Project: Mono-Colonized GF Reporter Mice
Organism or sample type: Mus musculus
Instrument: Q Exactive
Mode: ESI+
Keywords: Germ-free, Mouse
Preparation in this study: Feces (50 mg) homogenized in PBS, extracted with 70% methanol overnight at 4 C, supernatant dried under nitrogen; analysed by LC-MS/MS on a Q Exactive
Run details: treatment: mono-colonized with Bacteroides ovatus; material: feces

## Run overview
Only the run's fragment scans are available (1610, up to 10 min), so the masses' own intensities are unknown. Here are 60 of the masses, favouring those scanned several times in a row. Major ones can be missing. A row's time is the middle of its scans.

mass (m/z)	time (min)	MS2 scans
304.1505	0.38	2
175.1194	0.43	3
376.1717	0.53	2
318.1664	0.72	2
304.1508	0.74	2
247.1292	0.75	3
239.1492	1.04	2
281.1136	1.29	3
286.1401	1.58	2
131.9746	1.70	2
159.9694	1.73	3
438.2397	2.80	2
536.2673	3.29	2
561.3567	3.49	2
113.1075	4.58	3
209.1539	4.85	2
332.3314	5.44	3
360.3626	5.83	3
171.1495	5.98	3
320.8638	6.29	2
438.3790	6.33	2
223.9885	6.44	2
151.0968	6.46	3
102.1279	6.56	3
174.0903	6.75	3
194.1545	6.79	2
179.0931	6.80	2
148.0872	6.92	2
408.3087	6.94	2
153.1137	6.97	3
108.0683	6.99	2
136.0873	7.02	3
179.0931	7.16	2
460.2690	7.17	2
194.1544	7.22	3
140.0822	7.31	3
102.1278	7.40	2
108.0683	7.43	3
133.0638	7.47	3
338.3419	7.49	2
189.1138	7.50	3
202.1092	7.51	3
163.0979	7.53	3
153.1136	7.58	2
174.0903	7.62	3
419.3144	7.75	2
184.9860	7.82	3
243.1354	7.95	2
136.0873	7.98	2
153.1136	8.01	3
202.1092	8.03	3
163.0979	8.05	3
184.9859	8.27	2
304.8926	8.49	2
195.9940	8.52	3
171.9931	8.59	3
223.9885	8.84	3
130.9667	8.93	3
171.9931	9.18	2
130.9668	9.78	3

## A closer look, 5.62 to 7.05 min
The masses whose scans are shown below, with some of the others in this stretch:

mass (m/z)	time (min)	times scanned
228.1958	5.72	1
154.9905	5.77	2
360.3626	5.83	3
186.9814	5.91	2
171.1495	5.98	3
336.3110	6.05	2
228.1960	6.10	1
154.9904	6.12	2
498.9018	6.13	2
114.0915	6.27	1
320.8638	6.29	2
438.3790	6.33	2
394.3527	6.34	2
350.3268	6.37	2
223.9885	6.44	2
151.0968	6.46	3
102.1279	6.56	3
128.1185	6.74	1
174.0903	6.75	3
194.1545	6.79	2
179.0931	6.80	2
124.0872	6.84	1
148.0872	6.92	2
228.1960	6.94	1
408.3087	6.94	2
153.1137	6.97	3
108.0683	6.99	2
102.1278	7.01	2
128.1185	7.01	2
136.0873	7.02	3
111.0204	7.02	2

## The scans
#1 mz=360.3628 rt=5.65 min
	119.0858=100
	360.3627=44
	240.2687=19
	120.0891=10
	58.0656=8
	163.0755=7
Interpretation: Ion formula C25H46N+; adduct and structure open. Confidence 1.00.
Annotated peaks:
m/z 58.0656 C3H8N+
m/z 119.0858 C9H11+
m/z 240.2687 C16H34N+ loss of C9H12
m/z 360.3627 precursor

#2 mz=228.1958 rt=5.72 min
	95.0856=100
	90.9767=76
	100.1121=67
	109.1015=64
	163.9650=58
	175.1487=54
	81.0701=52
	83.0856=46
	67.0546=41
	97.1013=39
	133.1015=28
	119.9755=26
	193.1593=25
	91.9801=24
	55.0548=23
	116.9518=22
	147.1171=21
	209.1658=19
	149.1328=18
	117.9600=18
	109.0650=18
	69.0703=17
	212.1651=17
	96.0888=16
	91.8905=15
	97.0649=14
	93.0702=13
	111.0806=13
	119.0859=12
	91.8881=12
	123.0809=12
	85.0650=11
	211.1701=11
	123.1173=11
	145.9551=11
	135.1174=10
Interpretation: Ion formula C13H26NO2+; adduct and structure open. Confidence 1.00.
Annotated peaks:
m/z 55.0548 C4H7+ loss of C9H19NO2
m/z 67.0546 C5H7+ loss of C8H19NO2
m/z 69.0703 C5H9+ loss of C8H17NO2
m/z 81.0701 C6H9+ loss of C7H17NO2
m/z 83.0856 C6H11+ loss of C7H15NO2
m/z 85.0650 C5H9O+ loss of C8H17NO
m/z 93.0702 C7H9+
m/z 95.0856 C7H11+ loss of C6H15NO2
m/z 97.0649 C6H9O+ loss of C7H17NO
m/z 97.1013 C7H13+ loss of C6H13NO2
m/z 109.0650 C7H9O+
m/z 109.1015 C8H13+ loss of C5H13NO2
m/z 111.0806 C7H11O+ loss of C6H15NO
m/z 119.0859 C9H11+
m/z 123.0809 C8H11O+
m/z 123.1173 C9H15+ loss of C4H11NO2
m/z 133.1015 C10H13+
m/z 135.1174 C10H15+
m/z 147.1171 C11H15+
m/z 149.1328 C11H17+
m/z 175.1487 C13H19+ loss of 2 H2O + NH3
m/z 193.1593 C13H21O+ loss of H2O + NH3
m/z 211.1701 C13H23O2+ loss of NH3
m/z 212.1651 C12H22NO2+ loss of CH4

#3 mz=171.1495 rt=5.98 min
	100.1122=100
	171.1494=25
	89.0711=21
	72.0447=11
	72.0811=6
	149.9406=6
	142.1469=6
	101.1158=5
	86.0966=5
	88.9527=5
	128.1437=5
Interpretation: C9H19N2O+; most likely C9H18N2O as [M+H]+. No structure assigned. Confidence 0.92.
Structure candidates for C9H18N2O [M+H]+, most likely first:
3-amino-N-cyclohexylpropanamide, NCCC(=O)NC1CCCCC1 0.04
1-Cyclohexyl-3-ethylurea, CCNC(=O)NC1CCCCC1 0.04
2-amino-N-cyclohexylpropanamide, CC(N)C(=O)NC1CCCCC1 0.03
other 0.89
Annotated peaks:
m/z 72.0447 C3H6NO+ loss of C6H13N
m/z 72.0811 C4H10N+ loss of C5H9NO
m/z 86.0966 C5H12N+ loss of C4H7NO
m/z 89.0711 C3H9N2O+ loss of C6H10
m/z 100.1122 C6H14N+ loss of C3H5NO
m/z 128.1437 C8H18N+ loss of HNCO
m/z 171.1494 precursor

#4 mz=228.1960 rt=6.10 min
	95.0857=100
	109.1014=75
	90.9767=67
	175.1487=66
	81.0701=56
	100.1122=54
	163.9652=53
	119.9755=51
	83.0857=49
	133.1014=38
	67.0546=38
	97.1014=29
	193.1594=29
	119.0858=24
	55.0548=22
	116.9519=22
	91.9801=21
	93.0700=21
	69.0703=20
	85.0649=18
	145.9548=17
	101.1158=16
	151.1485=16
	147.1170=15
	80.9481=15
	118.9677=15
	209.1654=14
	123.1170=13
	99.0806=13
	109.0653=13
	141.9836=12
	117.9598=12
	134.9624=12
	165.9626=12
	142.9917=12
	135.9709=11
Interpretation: Ion formula C13H26NO2+; adduct and structure open. Confidence 1.00.
Annotated peaks:
m/z 55.0548 C4H7+ loss of C9H19NO2
m/z 67.0546 C5H7+ loss of C8H19NO2
m/z 69.0703 C5H9+ loss of C8H17NO2
m/z 81.0701 C6H9+ loss of C7H17NO2
m/z 83.0857 C6H11+ loss of C7H15NO2
m/z 85.0649 C5H9O+ loss of C8H17NO
m/z 93.0700 C7H9+
m/z 95.0857 C7H11+ loss of C6H15NO2
m/z 97.1014 C7H13+ loss of C6H13NO2
m/z 99.0806 C6H11O+ loss of C7H15NO
m/z 100.1122 C6H14N+ loss of C7H12O2
m/z 109.0653 C7H9O+
m/z 109.1014 C8H13+ loss of C5H13NO2
m/z 119.0858 C9H11+
m/z 123.1170 C9H15+ loss of C4H11NO2
m/z 133.1014 C10H13+
m/z 147.1170 C11H15+
m/z 151.1485 C11H19+ loss of C2H7NO2
m/z 175.1487 C13H19+ loss of 2 H2O + NH3
m/z 193.1594 C13H21O+ loss of H2O + NH3

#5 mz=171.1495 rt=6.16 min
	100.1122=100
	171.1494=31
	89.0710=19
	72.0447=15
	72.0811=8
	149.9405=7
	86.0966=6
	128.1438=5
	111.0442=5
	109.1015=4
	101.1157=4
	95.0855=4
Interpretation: C9H19N2O+; most likely C9H18N2O as [M+H]+. No structure assigned. Confidence 0.93.
Structure candidates for C9H18N2O [M+H]+, most likely first:
3-amino-N-cyclohexylpropanamide, NCCC(=O)NC1CCCCC1 0.04
1-Cyclohexyl-3-ethylurea, CCNC(=O)NC1CCCCC1 0.04
2-amino-N-cyclohexylpropanamide, CC(N)C(=O)NC1CCCCC1 0.03
other 0.89
Annotated peaks:
m/z 72.0447 C3H6NO+ loss of C6H13N
m/z 72.0811 C4H10N+ loss of C5H9NO
m/z 86.0966 C5H12N+ loss of C4H7NO
m/z 89.0710 C3H9N2O+ loss of C6H10
m/z 95.0855 C7H11+ loss of C2H8N2O
m/z 100.1122 C6H14N+ loss of C3H5NO
m/z 109.1015 C8H13+ loss of CH6N2O
m/z 128.1438 C8H18N+ loss of HNCO
m/z 171.1494 precursor

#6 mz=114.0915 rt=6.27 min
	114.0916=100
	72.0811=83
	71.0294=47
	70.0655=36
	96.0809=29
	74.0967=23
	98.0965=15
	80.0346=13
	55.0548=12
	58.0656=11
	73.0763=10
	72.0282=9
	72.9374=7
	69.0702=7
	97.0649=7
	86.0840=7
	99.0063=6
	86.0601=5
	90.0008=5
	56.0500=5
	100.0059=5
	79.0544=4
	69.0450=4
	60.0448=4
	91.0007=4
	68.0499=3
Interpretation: Ion formula C6H12NO+; adduct and structure open. Confidence 1.00.
Annotated peaks:
m/z 55.0548 C4H7+ loss of C2H5NO
m/z 56.0500 C3H6N+ loss of C3H6O
m/z 58.0656 C3H8N+ loss of C3H4O
m/z 60.0448 C2H6NO+ loss of C4H6
m/z 68.0499 C4H6N+ loss of C2H6O
m/z 69.0702 C5H9+ loss of CH3NO
m/z 70.0655 C4H8N+ loss of C2H4O
m/z 72.0811 C4H10N+ loss of C2H2O
m/z 79.0544 C6H7+ loss of H2O + NH3
m/z 86.0601 C4H8NO+ loss of C2H4
m/z 96.0809 C6H10N+ loss of H2O
m/z 97.0649 C6H9O+ loss of NH3
m/z 114.0916 precursor

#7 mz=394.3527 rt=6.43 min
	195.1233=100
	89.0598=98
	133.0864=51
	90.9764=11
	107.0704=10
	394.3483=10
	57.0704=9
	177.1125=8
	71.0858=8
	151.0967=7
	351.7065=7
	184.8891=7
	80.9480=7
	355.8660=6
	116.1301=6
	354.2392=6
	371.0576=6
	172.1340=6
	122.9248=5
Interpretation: C21H48NO5+; most likely C21H44O5 as [M+NH4]+. No structure assigned. Confidence 0.96.
Structure candidates for C21H44O5 [M+NH4]+, most likely first:
2-[2-[2-(2-tridecoxyethoxy)ethoxy]ethoxy]ethanol, CCCCCCCCCCCCCOCCOCCOCCOCCO 0.13
2-[2-[2-(2-tridecan-7-yloxyethoxy)ethoxy]ethoxy]ethanol, CCCCCCC(CCCCCC)OCCOCCOCCOCCO 0.06
CCCCCCCCCCCC(C)OCCOCCOCCOCCO (in silico) 0.04
other 0.77
Annotated peaks:
m/z 57.0704 C4H9+
m/z 71.0858 C5H11+
m/z 107.0704 C4H11O3+
m/z 151.0967 C6H15O4+
m/z 172.1340 C9H18NO2+
m/z 195.1233 C8H19O5+ loss of C13H29N

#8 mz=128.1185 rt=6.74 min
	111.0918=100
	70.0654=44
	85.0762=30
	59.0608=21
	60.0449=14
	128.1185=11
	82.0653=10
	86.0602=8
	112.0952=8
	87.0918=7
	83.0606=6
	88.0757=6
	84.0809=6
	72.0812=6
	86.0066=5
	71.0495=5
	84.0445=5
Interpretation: Ion formula C6H14N3+; adduct and structure open. Confidence 1.00.
Structure candidates for C6H13N3 [M+H]+, most likely first:
2-(2-methyl-4,5-dihydroimidazol-1-yl)ethanamine, CC1=NCCN1CCN 0.10
other 0.90
Annotated peaks:
m/z 59.0608 C2H7N2+ loss of C4H7N
m/z 70.0654 C4H8N+ loss of C2H6N2
m/z 72.0812 C4H10N+ loss of C2H4N2
m/z 82.0653 C5H8N+ loss of CH6N2
m/z 83.0606 C4H7N2+ loss of C2H7N
m/z 84.0809 C5H10N+ loss of CH4N2
m/z 85.0762 C4H9N2+ loss of C2H5N
m/z 87.0918 C4H11N2+ loss of C2H3N
m/z 111.0918 C6H11N2+ loss of NH3
m/z 128.1185 precursor

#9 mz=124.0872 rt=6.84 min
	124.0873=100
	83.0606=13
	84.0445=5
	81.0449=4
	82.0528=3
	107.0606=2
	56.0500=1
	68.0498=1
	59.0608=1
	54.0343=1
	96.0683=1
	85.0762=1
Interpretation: Ion formula C6H10N3+; adduct and structure open. Confidence 1.00.
Annotated peaks:
m/z 54.0343 C3H4N+ loss of C3H6N2
m/z 56.0500 C3H6N+ loss of C3H4N2
m/z 59.0608 C2H7N2+ loss of C4H3N
m/z 68.0498 C4H6N+ loss of C2H4N2
m/z 81.0449 C4H5N2+ loss of C2H5N
m/z 83.0606 C4H7N2+ loss of C2H3N
m/z 85.0762 C4H9N2+ loss of C2HN
m/z 107.0606 C6H7N2+ loss of NH3
m/z 124.0873 precursor

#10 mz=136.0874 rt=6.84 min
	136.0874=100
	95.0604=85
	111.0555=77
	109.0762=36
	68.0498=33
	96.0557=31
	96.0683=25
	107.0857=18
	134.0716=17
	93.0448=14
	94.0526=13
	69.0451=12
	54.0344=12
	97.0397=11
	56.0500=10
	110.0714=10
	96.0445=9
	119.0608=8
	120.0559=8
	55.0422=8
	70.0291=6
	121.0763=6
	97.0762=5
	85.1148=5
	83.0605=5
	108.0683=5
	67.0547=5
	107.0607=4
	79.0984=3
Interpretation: Ion formula C7H10N3+; adduct and structure open. Confidence 0.94.
Annotated peaks:
m/z 54.0344 C3H4N+ loss of C4H6N2
m/z 56.0500 C3H6N+ loss of C4H4N2
m/z 67.0547 C5H7+ loss of C2H3N3
m/z 68.0498 C4H6N+ loss of C3H4N2
m/z 69.0451 C3H5N2+ loss of C4H5N
m/z 83.0605 C4H7N2+ loss of C3H3N
m/z 93.0448 C5H5N2+ loss of C2H5N
m/z 94.0526 C5H6N2+•
m/z 95.0604 C5H7N2+ loss of C2H3N
m/z 96.0557 C4H6N3+ loss of C3H4
m/z 97.0762 C5H9N2+ loss of C2HN
m/z 107.0607 C6H7N2+ loss of CH3N
m/z 109.0762 C6H9N2+ loss of HCN
m/z 110.0714 C5H8N3+ loss of C2H2
m/z 119.0608 C7H7N2+ loss of NH3
m/z 120.0559 C6H6N3+ loss of CH4
m/z 136.0874 precursor

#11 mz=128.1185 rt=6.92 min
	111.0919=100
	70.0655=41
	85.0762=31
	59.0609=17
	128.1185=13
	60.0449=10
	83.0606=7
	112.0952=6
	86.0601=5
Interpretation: Ion formula C6H14N3+; adduct and structure open. Confidence 1.00.
Structure candidates for C6H13N3 [M+H]+, most likely first:
2-(2-methyl-4,5-dihydroimidazol-1-yl)ethanamine, CC1=NCCN1CCN 0.10
other 0.90
Annotated peaks:
m/z 59.0609 C2H7N2+ loss of C4H7N
m/z 70.0655 C4H8N+ loss of C2H6N2
m/z 83.0606 C4H7N2+ loss of C2H7N
m/z 85.0762 C4H9N2+ loss of C2H5N
m/z 111.0919 C6H11N2+ loss of NH3
m/z 128.1185 precursor

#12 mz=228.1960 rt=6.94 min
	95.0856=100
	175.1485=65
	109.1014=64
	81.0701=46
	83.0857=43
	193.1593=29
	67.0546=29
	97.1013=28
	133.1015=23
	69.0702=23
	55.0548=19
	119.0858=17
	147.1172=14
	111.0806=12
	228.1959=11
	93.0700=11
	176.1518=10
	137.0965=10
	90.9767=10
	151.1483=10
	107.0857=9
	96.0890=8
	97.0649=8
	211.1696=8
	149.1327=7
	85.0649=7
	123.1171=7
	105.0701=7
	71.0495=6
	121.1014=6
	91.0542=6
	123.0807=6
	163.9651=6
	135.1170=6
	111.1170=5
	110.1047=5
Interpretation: Ion formula C13H26NO2+; adduct and structure open. Confidence 1.00.
Annotated peaks:
m/z 55.0548 C4H7+ loss of C9H19NO2
m/z 67.0546 C5H7+ loss of C8H19NO2
m/z 69.0702 C5H9+ loss of C8H17NO2
m/z 71.0495 C4H7O+ loss of C9H19NO
m/z 81.0701 C6H9+ loss of C7H17NO2
m/z 83.0857 C6H11+ loss of C7H15NO2
m/z 85.0649 C5H9O+ loss of C8H17NO
m/z 91.0542 C7H7+
m/z 93.0700 C7H9+
m/z 95.0856 C7H11+ loss of C6H15NO2
m/z 97.0649 C6H9O+ loss of C7H17NO
m/z 97.1013 C7H13+ loss of C6H13NO2
m/z 105.0701 C8H9+
m/z 107.0857 C8H11+
m/z 109.1014 C8H13+ loss of C5H13NO2
m/z 111.0806 C7H11O+ loss of C6H15NO
m/z 111.1170 C8H15+ loss of C5H11NO2
m/z 119.0858 C9H11+
m/z 121.1014 C9H13+
m/z 123.0807 C8H11O+
m/z 123.1171 C9H15+ loss of C4H11NO2
m/z 133.1015 C10H13+
m/z 135.1170 C10H15+
m/z 147.1172 C11H15+
m/z 149.1327 C11H17+
m/z 151.1483 C11H19+ loss of C2H7NO2
m/z 175.1485 C13H19+ loss of 2 H2O + NH3
m/z 193.1593 C13H21O+ loss of H2O + NH3
m/z 211.1696 C13H23O2+ loss of NH3
m/z 228.1959 precursor

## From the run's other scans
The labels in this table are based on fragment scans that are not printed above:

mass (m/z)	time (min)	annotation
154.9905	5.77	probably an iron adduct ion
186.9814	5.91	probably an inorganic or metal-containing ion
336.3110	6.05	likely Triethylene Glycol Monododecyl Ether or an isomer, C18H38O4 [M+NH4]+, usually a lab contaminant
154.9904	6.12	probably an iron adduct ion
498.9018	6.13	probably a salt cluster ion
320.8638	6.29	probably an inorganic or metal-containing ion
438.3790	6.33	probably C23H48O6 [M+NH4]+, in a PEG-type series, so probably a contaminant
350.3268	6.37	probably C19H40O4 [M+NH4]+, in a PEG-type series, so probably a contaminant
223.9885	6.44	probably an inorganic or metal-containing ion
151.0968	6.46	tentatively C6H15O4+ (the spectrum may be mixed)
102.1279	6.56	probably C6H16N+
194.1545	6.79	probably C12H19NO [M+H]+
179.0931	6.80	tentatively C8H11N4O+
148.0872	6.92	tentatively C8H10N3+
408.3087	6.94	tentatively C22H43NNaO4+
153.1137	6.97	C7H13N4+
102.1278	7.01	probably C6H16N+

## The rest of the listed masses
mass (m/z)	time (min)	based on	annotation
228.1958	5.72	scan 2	C13H26NO2+
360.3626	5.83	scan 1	C25H46N+
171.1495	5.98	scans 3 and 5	probably C9H18N2O [M+H]+
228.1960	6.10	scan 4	C13H26NO2+
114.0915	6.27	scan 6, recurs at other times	C6H12NO+ (perhaps background, or a peak's tail)
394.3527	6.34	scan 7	probably C21H44O5 [M+NH4]+, in a PEG-type series, so probably a contaminant
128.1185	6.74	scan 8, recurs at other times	C6H14N3+ (perhaps background, or a peak's tail)
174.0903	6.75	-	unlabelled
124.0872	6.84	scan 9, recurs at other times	C6H10N3+ (perhaps background, or a peak's tail)
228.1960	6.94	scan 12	C13H26NO2+
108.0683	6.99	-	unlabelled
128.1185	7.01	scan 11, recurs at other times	C6H14N3+ (perhaps background, or a peak's tail)
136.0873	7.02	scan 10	C7H10N3+
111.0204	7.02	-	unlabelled